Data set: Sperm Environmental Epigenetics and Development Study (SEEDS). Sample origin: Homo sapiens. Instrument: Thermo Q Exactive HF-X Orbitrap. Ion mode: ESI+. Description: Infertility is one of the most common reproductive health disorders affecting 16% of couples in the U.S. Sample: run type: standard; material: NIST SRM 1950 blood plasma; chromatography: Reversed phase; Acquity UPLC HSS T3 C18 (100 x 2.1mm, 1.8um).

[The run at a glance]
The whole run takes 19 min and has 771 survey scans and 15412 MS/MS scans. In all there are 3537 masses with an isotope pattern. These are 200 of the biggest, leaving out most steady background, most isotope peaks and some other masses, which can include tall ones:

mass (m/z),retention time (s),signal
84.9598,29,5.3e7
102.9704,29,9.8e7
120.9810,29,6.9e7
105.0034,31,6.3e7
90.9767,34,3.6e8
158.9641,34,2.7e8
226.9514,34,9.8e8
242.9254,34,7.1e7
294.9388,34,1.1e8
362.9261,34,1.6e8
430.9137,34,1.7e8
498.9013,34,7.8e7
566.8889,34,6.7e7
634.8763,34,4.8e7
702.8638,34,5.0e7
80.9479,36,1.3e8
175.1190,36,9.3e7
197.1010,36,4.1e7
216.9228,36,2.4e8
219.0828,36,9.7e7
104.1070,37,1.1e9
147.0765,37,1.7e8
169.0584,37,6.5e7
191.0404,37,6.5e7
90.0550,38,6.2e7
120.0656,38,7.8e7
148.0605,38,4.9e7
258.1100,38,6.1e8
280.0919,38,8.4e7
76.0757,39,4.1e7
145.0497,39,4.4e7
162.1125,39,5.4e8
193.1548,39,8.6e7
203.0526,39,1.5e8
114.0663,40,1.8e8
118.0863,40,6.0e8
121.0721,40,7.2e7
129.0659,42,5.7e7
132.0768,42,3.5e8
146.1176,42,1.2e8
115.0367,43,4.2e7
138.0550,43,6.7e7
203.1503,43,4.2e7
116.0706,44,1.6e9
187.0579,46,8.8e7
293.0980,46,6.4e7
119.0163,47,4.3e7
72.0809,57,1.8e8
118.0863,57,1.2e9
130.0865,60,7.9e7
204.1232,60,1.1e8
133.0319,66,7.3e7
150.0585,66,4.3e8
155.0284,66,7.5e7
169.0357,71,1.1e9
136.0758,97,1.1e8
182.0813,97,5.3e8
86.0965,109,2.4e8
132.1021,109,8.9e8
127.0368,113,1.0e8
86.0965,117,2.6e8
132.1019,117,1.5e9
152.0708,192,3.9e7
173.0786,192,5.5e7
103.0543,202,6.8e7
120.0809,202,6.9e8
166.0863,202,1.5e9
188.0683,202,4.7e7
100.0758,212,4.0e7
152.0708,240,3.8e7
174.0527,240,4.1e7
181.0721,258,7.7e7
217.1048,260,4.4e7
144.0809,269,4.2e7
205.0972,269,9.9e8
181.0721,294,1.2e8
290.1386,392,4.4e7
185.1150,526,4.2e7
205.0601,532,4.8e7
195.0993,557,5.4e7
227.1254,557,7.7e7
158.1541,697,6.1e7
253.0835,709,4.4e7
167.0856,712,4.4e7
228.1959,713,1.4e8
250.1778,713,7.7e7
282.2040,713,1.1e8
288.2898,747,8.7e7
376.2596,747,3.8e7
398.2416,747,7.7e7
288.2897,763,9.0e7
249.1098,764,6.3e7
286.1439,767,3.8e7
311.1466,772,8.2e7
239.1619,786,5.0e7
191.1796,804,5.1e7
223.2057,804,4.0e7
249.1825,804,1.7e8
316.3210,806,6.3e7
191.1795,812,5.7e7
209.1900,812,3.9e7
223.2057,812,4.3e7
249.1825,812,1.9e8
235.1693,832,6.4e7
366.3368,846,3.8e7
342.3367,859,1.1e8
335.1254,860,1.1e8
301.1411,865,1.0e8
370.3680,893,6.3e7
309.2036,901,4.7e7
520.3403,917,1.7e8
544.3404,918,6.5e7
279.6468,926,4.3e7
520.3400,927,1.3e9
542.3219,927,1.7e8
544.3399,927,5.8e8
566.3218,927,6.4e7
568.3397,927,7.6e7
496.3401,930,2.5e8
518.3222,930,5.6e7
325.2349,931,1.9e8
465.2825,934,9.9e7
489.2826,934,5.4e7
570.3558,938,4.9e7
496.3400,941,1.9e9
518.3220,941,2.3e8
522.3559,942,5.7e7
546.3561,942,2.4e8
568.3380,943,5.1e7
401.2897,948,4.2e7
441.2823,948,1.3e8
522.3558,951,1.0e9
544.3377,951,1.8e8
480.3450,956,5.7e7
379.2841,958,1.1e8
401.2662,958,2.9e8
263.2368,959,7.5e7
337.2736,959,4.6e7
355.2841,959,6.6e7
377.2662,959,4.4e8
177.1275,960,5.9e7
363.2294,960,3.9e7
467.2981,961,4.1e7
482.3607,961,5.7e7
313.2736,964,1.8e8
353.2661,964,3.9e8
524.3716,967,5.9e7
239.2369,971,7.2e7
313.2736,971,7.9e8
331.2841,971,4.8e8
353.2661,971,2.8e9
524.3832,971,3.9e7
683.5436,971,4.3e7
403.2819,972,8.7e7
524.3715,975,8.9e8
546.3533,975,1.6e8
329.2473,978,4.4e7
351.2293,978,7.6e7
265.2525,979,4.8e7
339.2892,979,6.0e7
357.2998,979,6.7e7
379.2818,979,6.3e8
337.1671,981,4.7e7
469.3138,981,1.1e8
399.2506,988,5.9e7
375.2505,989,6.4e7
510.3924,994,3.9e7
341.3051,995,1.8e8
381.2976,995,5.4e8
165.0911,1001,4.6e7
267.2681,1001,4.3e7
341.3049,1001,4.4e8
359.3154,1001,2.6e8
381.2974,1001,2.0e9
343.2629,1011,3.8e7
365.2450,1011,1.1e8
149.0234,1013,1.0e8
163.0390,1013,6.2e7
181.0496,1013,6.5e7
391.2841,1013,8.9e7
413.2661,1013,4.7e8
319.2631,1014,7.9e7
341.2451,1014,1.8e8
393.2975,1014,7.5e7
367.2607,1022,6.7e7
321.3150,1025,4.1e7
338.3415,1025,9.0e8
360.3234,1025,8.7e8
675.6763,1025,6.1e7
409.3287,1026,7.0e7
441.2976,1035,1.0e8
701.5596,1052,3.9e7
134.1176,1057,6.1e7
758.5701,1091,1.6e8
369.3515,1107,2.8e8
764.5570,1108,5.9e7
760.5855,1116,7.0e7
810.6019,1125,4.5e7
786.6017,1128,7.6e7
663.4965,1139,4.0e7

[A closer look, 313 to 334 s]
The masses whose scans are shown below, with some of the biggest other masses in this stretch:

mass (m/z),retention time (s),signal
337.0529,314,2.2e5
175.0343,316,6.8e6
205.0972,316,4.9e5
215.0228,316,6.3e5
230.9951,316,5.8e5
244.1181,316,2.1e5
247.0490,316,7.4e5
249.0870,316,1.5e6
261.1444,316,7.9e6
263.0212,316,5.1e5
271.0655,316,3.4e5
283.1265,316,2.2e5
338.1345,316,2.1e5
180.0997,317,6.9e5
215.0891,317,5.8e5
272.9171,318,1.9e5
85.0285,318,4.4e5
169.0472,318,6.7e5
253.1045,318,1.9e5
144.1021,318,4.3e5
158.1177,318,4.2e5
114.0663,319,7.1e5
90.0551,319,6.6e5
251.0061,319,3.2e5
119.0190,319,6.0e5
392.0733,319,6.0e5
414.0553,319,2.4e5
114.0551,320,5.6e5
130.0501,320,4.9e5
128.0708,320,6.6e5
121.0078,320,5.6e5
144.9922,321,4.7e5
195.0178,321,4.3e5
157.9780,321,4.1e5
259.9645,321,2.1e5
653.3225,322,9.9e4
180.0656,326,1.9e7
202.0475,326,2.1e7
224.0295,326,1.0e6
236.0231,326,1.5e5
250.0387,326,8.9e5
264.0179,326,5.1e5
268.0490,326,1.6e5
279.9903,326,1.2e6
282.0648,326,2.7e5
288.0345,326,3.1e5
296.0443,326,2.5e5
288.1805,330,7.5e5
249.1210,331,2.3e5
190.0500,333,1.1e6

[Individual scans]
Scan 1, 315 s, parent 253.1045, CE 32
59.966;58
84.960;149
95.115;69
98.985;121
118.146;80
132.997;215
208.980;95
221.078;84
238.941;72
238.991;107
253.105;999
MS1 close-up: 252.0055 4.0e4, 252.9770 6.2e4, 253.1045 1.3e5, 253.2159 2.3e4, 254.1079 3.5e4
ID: Reads as inorganic or metal-containing ion. This scan alone may not settle the call.

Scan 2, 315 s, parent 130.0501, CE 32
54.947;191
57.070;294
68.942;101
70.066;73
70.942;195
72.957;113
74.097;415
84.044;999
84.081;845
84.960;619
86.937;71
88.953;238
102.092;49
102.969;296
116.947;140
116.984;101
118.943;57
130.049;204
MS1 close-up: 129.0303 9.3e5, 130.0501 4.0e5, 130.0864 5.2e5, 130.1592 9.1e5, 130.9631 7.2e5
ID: Likely glutamic acid, NC(CCC(=O)O)C(=O)O (C5H9NO4, [M+H-H2O]+). The spectrum may be mixed.

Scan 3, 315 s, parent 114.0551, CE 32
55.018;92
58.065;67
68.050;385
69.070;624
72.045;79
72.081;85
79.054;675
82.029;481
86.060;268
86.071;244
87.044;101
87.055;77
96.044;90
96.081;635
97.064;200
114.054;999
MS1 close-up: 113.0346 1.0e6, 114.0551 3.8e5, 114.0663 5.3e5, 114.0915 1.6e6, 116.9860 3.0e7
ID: Ion C5H8NO2+, likely [M+H]+ of C5H7NO2; structure open. The spectrum may be mixed.

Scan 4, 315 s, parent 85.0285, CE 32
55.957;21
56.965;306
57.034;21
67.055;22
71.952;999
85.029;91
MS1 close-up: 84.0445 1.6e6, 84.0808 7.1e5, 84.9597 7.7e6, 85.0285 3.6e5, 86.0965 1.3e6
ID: Best ion formula, uncertain: C4H5O2+. This ion alone may not settle the call. The spectrum may be mixed.

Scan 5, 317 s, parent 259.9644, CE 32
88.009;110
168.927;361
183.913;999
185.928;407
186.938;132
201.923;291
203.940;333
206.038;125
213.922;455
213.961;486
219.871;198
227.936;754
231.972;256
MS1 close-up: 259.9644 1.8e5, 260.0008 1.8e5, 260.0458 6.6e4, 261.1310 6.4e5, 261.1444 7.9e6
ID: Reads as inorganic or metal-containing ion. The spectrum may be mixed.

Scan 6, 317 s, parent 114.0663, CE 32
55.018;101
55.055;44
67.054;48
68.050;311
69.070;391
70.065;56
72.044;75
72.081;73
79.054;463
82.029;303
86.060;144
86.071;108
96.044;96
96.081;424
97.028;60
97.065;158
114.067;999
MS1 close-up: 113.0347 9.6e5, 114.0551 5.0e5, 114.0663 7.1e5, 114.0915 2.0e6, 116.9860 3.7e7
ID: Ion C4H8N3O+, likely [M+H]+ of C4H7N3O; structure open. The spectrum may be mixed.

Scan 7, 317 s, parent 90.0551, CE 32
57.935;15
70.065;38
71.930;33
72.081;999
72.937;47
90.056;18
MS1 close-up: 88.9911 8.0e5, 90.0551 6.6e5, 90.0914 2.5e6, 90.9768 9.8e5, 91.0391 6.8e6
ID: Best ion formula, uncertain: C3H8NO2+. Some main peaks are unassigned, so the spectrum may be mixed. The spectrum may be mixed.

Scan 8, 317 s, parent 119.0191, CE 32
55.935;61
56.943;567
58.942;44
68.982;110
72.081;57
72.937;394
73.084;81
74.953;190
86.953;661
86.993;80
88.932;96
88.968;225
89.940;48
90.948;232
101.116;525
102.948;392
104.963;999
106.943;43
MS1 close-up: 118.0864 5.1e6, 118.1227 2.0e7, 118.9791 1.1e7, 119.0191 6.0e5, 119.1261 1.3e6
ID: Reads as inorganic or metal-containing ion. The spectrum may be mixed.

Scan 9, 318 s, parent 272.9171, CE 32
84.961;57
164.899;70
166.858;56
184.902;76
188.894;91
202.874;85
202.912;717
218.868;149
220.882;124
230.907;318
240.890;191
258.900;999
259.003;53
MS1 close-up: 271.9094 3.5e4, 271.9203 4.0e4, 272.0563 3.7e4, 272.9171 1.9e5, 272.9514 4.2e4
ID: Reads as inorganic or metal-containing ion.

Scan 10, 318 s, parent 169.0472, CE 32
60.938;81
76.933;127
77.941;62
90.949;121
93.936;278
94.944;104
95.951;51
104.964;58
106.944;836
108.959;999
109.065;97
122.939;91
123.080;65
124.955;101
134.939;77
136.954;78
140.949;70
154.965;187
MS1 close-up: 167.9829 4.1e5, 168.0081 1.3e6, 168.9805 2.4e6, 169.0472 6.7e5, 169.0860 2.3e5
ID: Composition C6H10NaO4+; not identified further. This ion alone may not settle the call. Some main peaks are unassigned, so the spectrum may be mixed. The spectrum may be mixed.

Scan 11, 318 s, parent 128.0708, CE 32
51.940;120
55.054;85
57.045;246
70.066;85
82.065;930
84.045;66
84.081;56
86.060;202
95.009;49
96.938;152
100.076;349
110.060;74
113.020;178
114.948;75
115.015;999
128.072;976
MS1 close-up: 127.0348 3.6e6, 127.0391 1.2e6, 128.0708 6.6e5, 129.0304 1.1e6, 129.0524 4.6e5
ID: Composition C6H10NO2+; not identified further. The spectrum may be mixed.

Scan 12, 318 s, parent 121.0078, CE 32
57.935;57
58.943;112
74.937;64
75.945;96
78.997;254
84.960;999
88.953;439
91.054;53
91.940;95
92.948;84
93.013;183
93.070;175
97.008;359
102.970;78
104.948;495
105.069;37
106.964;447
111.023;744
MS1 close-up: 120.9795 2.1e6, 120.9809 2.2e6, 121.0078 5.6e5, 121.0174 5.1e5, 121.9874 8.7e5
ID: Reads as inorganic or metal-containing ion. The spectrum may be mixed.

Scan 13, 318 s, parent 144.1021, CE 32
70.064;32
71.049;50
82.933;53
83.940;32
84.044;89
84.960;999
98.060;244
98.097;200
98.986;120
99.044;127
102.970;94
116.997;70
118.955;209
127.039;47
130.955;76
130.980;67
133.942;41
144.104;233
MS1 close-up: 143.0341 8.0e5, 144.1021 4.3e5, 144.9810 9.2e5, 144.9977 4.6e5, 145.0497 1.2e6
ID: Composition C7H14NO2+; not identified further. The spectrum may be mixed.

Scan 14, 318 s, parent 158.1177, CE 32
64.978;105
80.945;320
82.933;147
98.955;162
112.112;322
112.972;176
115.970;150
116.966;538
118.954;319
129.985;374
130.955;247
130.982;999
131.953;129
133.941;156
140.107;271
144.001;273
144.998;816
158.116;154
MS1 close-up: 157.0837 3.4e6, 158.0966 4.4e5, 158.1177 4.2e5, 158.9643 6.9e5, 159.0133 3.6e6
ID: Composition C8H16NO2+; not identified further. This scan alone may not settle the call. The spectrum may be mixed.

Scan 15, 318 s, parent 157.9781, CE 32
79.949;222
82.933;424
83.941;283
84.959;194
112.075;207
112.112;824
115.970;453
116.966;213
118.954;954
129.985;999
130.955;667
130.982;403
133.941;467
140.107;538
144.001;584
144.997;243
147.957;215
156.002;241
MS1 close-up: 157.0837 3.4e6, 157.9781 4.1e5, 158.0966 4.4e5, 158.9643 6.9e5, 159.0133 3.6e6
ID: Reads as inorganic or metal-containing ion. The spectrum may be mixed.

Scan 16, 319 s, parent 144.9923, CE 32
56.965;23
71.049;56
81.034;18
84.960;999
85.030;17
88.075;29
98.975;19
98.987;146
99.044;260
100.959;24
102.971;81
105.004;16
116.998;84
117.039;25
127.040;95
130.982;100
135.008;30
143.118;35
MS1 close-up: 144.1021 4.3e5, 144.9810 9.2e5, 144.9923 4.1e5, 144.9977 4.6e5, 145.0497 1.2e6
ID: Reads as inorganic or metal-containing ion. The spectrum may be mixed.

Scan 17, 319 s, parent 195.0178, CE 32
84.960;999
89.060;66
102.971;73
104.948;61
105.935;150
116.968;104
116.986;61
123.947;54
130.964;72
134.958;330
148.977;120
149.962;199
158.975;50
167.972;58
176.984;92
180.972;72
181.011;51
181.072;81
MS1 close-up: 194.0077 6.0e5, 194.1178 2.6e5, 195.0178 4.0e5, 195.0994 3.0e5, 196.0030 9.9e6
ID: Reads as inorganic or metal-containing ion. The spectrum may be mixed.

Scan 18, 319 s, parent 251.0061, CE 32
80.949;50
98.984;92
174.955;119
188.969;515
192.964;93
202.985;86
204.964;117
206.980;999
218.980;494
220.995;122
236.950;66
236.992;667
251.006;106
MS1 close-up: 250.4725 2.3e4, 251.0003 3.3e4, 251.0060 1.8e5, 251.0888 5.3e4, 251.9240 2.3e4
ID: Reads as inorganic or metal-containing ion.

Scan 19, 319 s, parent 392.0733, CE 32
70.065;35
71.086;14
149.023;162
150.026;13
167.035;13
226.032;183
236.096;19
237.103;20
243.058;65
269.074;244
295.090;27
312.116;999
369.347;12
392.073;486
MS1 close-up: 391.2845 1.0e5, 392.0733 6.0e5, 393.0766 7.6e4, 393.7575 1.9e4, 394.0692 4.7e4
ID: Ion C17H18N3O4S2+, likely [M+H]+ of C17H17N3O4S2; structure open. Likely class: Benzothiazepines.
Possible structures for C17H17N3O4S2 [M+H]+ (probability): 22% O=S(=O)(O)Oc1ccc2c(c1)Sc1ccccc1C(N1CCNCC1)=N2 (in silico) | 78% something else
Fragment ions: 149.023 C8H5O3+ | 243.058 C13H11N2OS+ | 269.074 C15H13N2OS+ | 312.116 C17H18N3OS+ | 392.073 C17H18N3O4S2+ (precursor)

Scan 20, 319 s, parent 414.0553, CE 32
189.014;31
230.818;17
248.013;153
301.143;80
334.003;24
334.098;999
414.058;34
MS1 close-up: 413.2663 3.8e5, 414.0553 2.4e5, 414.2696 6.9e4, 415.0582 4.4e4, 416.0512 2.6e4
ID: Ion C17H17N3NaO4S2+, likely [M+Na]+ of C17H17N3O4S2; structure open. Likely class: Benzothiazepines. This ion alone may not settle the call.
Fragment ions: 334.098 C17H17N3NaOS+ | 414.058 C17H17N3NaO4S2+ (precursor)

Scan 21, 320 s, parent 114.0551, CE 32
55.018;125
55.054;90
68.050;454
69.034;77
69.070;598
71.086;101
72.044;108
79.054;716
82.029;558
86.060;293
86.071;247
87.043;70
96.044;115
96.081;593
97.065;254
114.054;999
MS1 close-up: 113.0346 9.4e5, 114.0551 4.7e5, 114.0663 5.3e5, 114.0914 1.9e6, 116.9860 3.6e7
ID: Ion C5H8NO2+, likely [M+H]+ of C5H7NO2; structure open. The spectrum may be mixed.

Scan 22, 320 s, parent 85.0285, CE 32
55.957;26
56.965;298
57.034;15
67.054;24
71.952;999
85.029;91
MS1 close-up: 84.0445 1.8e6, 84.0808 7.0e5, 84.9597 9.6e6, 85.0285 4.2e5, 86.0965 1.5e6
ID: Best ion formula, uncertain: C4H5O2+. This ion alone may not settle the call. The spectrum may be mixed.

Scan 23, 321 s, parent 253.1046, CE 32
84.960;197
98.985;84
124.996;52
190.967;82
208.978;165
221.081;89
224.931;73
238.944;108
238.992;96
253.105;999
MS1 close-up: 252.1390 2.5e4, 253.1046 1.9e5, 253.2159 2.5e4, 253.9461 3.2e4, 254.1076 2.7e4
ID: Reads as inorganic or metal-containing ion.

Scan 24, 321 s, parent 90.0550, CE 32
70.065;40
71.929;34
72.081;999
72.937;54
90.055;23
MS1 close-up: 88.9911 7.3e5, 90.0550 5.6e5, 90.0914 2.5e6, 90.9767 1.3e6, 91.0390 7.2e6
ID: Composition C3H8NO2+; not identified further. Some main peaks are unassigned, so the spectrum may be mixed. The spectrum may be mixed.

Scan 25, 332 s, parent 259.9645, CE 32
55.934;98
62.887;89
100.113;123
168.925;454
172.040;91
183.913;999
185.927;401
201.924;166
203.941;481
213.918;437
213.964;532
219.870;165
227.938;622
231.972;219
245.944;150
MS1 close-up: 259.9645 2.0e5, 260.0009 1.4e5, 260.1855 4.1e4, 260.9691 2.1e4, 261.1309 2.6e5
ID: Reads as inorganic or metal-containing ion.

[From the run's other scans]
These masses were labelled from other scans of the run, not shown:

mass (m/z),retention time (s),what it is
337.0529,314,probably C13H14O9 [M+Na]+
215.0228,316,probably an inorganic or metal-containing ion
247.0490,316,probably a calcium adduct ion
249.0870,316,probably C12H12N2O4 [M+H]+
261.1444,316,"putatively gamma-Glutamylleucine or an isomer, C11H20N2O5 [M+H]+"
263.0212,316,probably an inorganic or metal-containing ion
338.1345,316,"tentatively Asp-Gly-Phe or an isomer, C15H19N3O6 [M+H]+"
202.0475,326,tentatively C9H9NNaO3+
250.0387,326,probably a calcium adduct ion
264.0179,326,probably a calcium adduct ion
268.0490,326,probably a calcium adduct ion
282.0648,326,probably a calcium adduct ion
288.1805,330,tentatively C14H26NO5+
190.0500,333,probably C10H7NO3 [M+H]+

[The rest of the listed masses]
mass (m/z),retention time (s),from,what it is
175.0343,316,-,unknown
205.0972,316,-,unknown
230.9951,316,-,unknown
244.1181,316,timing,probably [M+H-NH3]+ of the molecule that gives 261.1444 (putatively gamma-Glutamylleucine or an isomer)
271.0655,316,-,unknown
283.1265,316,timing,probably [M+Na]+ of the molecule that gives 261.1444 (putatively gamma-Glutamylleucine or an isomer)
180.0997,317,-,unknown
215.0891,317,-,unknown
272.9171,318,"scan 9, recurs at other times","probably an inorganic or metal-containing ion (perhaps background, or a peak's tail)"
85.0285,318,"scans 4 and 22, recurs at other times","tentatively C4H5O2+ (the spectrum may be mixed) (perhaps background, or a peak's tail)"
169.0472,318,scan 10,probably C6H10NaO4+ (the spectrum may be mixed)
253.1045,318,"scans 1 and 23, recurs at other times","probably an inorganic or metal-containing ion (perhaps background, or a peak's tail)"
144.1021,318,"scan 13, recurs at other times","probably C7H14NO2+ (the spectrum may be mixed) (perhaps background, or a peak's tail)"
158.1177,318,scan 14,probably C8H16NO2+ (the spectrum may be mixed)
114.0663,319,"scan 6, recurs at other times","probably C4H7N3O [M+H]+ (the spectrum may be mixed) (perhaps background, or a peak's tail)"
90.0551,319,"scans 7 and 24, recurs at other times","tentatively C3H8NO2+ (the spectrum may be mixed) (perhaps background, or a peak's tail)"
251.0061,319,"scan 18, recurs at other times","probably an inorganic or metal-containing ion (perhaps background, or a peak's tail)"
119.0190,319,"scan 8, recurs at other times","probably an inorganic or metal-containing ion (perhaps background, or a peak's tail)"
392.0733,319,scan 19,probably C17H17N3O4S2 [M+H]+
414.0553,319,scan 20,probably C17H17N3O4S2 [M+Na]+
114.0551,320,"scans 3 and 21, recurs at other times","probably C5H7NO2 [M+H]+ (the spectrum may be mixed) (perhaps background, or a peak's tail)"
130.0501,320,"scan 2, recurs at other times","likely glutamic acid, C5H9NO4 [M+H-H2O]+ (the spectrum may be mixed) (perhaps background, or a peak's tail)"
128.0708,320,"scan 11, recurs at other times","probably C6H10NO2+ (the spectrum may be mixed) (perhaps background, or a peak's tail)"
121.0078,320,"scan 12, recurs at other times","probably an inorganic or metal-containing ion (perhaps background, or a peak's tail)"
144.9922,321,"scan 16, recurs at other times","probably an inorganic or metal-containing ion (perhaps background, or a peak's tail)"
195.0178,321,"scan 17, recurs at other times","probably an inorganic or metal-containing ion (perhaps background, or a peak's tail)"
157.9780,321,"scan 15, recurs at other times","probably an inorganic or metal-containing ion (perhaps background, or a peak's tail)"
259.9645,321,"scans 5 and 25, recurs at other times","probably an inorganic or metal-containing ion (perhaps background, or a peak's tail)"
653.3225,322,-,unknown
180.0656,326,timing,probably [M+H]+ of the molecule that gives 202.0475 (tentatively C9H9NO3)
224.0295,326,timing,probably [M+2Na-H]+ of the molecule that gives 202.0475 (tentatively C9H9NO3)
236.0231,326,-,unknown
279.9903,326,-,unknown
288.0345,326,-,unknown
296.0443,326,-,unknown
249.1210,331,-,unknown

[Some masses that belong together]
- At 316 s, 3 masses probably come from one molecule, putatively gamma-Glutamylleucine or an isomer (C11H20N2O5): 261.1444 [M+H]+, 283.1265 [M+Na]+ and 244.1181 [M+H-NH3]+.
- At 326 s, 3 masses probably come from one molecule, C9H9NO3: 202.0475 [M+Na]+, 180.0656 [M+H]+ and 224.0295 [M+2Na-H]+.